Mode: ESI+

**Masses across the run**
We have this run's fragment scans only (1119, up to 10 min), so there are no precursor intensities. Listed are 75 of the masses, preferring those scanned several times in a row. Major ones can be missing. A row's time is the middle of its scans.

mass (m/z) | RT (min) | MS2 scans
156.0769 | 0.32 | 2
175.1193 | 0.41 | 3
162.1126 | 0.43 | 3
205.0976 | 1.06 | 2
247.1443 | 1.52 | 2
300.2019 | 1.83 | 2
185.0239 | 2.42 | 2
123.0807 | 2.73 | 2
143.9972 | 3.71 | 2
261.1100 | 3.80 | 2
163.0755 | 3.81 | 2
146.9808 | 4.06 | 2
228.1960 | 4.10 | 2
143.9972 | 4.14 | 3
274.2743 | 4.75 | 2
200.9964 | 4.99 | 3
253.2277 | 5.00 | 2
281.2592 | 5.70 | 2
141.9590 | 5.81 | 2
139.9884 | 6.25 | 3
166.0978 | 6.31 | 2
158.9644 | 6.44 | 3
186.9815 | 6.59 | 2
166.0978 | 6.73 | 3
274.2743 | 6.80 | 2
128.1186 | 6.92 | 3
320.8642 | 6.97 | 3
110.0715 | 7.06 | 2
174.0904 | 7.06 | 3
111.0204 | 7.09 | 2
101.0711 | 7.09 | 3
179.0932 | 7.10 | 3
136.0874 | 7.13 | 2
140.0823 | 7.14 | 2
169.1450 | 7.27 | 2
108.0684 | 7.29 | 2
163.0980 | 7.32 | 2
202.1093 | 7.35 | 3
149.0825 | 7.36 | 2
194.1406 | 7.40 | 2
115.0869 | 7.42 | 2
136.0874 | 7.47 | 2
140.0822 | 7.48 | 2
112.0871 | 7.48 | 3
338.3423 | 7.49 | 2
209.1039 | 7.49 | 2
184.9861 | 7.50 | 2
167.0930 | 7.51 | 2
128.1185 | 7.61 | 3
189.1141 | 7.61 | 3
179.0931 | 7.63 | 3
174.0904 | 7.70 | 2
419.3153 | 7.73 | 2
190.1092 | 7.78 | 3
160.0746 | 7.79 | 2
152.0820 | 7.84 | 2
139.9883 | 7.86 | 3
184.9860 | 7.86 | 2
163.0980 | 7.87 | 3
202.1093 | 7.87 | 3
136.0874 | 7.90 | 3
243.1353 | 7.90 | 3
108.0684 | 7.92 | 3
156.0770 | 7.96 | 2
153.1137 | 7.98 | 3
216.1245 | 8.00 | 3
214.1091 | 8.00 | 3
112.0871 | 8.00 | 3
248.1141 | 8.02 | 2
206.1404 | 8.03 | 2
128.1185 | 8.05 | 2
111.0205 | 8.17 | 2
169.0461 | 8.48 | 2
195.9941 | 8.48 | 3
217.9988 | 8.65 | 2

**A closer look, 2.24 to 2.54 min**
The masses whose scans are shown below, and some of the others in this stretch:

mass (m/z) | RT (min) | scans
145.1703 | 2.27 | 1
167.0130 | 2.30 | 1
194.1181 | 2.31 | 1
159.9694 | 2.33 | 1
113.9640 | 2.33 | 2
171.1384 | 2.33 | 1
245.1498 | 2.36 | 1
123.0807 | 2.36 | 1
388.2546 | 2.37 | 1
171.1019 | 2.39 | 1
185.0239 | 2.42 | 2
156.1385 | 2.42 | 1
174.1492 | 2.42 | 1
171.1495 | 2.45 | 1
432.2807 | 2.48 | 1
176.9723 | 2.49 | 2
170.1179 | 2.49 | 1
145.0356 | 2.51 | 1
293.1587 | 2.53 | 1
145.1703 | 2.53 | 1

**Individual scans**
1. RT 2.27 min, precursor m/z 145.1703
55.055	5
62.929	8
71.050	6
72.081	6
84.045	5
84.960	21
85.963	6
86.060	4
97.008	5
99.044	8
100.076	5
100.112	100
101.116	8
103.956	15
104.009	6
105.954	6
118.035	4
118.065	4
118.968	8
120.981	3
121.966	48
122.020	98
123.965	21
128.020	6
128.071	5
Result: Precursor loses C2H7N to 100.112. Fragments: 100.112 C6H14N+, 72.081 C4H10N+. Likely formula C8H20N2 ([M+H]+, ion C8H21N2+). Some main peaks are unassigned, so the spectrum may be mixed.

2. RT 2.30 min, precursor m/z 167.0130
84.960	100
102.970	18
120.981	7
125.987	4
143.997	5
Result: Reads as inorganic or metal-containing ion.

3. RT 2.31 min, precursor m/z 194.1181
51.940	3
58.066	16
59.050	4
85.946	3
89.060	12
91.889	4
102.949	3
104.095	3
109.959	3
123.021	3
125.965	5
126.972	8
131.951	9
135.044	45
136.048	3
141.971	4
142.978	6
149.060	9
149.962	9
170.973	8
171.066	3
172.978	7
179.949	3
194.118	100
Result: Precursor loses C2H7N to 149.060, C3H9N to 135.044. Fragment formulas: 149.060 C9H9O2+, 135.044 C8H7O2+, 59.050 C3H7O+, 58.066 C3H8N+. Tentative composition C11H16NO2+.
Chance of each structure for C11H16NO2 [M]+:
- (3-carboxyphenyl)methyl-trimethylazanium, C[N+](C)(C)Cc1cccc(C(=O)O)c1: 0.47
- (4-carboxyphenyl)methyl-trimethylazanium, C[N+](C)(C)Cc1ccc(C(=O)O)cc1: 0.05
- none of these: 0.48

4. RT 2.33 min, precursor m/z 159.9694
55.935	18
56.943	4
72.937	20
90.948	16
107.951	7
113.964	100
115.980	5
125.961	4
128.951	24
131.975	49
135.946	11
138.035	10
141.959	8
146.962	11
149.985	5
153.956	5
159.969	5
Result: Reads as inorganic or metal-containing ion.

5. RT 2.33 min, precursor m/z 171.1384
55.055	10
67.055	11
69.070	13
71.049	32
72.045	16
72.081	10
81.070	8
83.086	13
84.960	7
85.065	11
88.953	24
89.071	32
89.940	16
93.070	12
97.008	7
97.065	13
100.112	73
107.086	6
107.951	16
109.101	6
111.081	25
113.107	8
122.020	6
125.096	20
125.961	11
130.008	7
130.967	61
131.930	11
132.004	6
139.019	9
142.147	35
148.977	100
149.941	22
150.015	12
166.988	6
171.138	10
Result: Precursor loses C2H6O to 125.096. Fragments: 125.096 C8H13O+, 111.081 C7H11O+, 71.049 C4H7O+. Likely formula C10H18O2 ([M+H]+, ion C10H19O2+). Some main peaks are unassigned, so the spectrum may be mixed.

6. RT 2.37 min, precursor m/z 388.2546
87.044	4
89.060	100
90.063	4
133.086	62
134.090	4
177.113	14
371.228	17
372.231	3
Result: Precursor loses NH3 to 371.228. Assigned ions: 371.228 C16H35O9+, 177.113 C8H17O4+, 133.086 C6H13O3+, 89.060 C4H9O2+. [M+NH4]+ of C16H34O9, probably Octaethylene glycol, OCCOCCOCCOCCOCCOCCOCCOCCO. Class: Organooxygen compounds.
Chance of each structure for C16H34O9 [M+NH4]+:
- Octaethylene glycol, OCCOCCOCCOCCOCCOCCOCCOCCO: 0.90
- none of these: 0.10

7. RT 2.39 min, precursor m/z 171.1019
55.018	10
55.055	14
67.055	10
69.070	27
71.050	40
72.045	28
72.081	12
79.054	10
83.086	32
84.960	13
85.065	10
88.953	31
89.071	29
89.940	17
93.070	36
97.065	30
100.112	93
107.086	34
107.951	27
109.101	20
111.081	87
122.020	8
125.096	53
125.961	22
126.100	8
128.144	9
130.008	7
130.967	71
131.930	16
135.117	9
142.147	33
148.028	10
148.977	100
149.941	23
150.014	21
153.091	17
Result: Precursor loses H2O to 153.091, CH2O2 to 125.096, C2H4O2 to 111.081, CH2O2 + H2O to 107.086. Peaks explained: 125.096 C8H13O+, 111.081 C7H11O+, 107.086 C8H11+, 93.070 C7H9+, 83.086 C6H11+, 71.050 C4H7O+. Likely formula C9H14O3 ([M+H]+, ion C9H15O3+). Some main peaks are unassigned, so the spectrum may be mixed.

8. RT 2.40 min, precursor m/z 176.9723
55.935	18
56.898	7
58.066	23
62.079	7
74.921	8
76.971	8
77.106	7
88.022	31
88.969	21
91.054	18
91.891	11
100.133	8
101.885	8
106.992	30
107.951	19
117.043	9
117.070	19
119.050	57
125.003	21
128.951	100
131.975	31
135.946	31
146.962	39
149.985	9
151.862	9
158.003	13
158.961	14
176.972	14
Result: Likely iron adduct ion: FeC3H7NO4+.

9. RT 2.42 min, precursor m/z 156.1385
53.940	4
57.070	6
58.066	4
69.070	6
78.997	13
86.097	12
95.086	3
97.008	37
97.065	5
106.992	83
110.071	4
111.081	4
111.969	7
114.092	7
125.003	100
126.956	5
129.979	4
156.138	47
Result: Assigned product ions: 114.092 C6H12NO+, 86.097 C5H12N+, 69.070 C5H9+, 57.070 C4H9+. Tentative composition C9H18NO+. Some main peaks are unassigned, so the spectrum may be mixed.

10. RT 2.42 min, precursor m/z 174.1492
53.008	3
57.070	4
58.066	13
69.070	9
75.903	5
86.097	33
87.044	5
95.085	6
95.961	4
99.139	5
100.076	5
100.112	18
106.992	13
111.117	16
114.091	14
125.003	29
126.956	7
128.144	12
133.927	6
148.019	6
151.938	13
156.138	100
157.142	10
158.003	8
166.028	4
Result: Precursor loses H2O to 156.138, CH2O2 to 128.144. Fragment formulas: 156.138 C9H18NO+, 86.097 C5H12N+. Likely formula C9H19NO2 ([M+H]+, ion C9H20NO2+).

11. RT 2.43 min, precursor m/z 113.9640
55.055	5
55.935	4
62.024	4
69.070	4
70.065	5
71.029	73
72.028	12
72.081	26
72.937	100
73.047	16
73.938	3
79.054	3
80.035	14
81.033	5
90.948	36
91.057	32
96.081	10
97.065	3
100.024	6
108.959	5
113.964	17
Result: Likely iron adduct ion: FeC2H4NO+.

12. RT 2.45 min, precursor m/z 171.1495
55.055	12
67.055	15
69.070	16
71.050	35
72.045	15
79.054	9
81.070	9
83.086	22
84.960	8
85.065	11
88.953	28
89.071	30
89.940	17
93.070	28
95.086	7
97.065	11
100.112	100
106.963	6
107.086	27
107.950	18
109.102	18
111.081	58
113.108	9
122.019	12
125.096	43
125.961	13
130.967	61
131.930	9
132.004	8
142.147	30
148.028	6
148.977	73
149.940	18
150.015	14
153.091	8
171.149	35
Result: Assigned ions: 125.096 C8H13O+, 111.081 C7H11O+, 100.112 C6H14N+, 93.070 C7H9+, 89.071 C3H9N2O+, 71.050 C4H7O+. Likely formula C9H18N2O ([M+H]+, ion C9H19N2O+).

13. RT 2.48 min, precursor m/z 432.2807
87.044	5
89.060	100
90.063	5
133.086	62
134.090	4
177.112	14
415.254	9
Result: Assigned ions: 415.254 C18H39O10+, 177.112 C8H17O4+, 133.086 C6H13O3+, 89.060 C4H9O2+, 87.044 C4H7O2+. [M+NH4]+ of C18H38O10, probably Nonaethylene glycol, OCCOCCOCCOCCOCCOCCOCCOCCOCCO. Class: Organooxygen compounds.
Chance of each structure for C18H38O10 [M+NH4]+:
- Nonaethylene glycol, OCCOCCOCCOCCOCCOCCOCCOCCOCCO: 0.88
- none of these: 0.12

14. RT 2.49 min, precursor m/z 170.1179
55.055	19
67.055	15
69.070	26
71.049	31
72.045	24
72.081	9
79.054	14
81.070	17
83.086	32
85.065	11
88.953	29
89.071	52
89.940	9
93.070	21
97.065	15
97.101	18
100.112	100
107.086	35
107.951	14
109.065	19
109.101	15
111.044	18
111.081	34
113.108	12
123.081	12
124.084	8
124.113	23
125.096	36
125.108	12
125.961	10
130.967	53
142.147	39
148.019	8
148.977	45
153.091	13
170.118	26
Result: Precursor loses CH3NO to 125.096, CH2O2 to 124.113, C3H9N to 111.044, C3H9NO2 to 79.054. Likely formula C9H15NO2 ([M+H]+, ion C9H16NO2+).

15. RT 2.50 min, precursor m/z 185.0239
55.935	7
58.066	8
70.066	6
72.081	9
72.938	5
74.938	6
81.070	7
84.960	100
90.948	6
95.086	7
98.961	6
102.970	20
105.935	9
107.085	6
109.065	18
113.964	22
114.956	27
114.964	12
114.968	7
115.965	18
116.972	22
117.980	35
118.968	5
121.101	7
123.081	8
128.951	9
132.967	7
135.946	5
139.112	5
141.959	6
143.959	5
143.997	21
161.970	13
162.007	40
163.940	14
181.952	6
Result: Reads as inorganic or metal-containing ion.

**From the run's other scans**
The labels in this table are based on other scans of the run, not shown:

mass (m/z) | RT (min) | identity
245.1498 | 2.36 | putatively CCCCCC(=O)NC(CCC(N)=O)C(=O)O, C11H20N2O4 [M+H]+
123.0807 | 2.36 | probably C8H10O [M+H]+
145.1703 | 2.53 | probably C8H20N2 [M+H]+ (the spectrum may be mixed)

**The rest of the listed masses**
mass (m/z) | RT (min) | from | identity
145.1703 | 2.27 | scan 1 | probably C8H20N2 [M+H]+ (the spectrum may be mixed)
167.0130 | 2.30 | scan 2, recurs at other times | probably an inorganic or metal-containing ion (perhaps background, or a peak's tail)
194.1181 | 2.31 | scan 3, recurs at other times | tentatively C11H16NO2+ (perhaps background, or a peak's tail)
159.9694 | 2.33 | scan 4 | probably an inorganic or metal-containing ion
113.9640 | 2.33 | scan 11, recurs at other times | probably an iron adduct ion (perhaps background, or a peak's tail)
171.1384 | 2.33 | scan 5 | probably C10H18O2 [M+H]+ (the spectrum may be mixed)
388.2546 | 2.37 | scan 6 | likely Octaethylene glycol, C16H34O9 [M+NH4]+, usually a lab contaminant
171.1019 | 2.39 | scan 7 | probably C9H14O3 [M+H]+ (the spectrum may be mixed)
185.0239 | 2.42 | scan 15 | probably an inorganic or metal-containing ion
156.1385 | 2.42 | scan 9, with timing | probably [M+H-H2O]+ of the molecule that gives 174.1492 (C9H19NO2)
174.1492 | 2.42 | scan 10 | probably C9H19NO2 [M+H]+
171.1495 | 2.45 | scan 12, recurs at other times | probably C9H18N2O [M+H]+ (perhaps background, or a peak's tail)
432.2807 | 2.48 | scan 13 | likely Nonaethylene glycol, C18H38O10 [M+NH4]+, usually a lab contaminant
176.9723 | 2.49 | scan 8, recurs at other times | probably an iron adduct ion (perhaps background, or a peak's tail)
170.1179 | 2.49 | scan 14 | probably C9H15NO2 [M+H]+
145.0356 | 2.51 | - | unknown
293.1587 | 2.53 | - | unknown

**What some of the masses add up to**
- At 2.42 min, 2 masses probably come from one molecule, C9H19NO2: 174.1492 [M+H]+ and 156.1385 [M+H-H2O]+.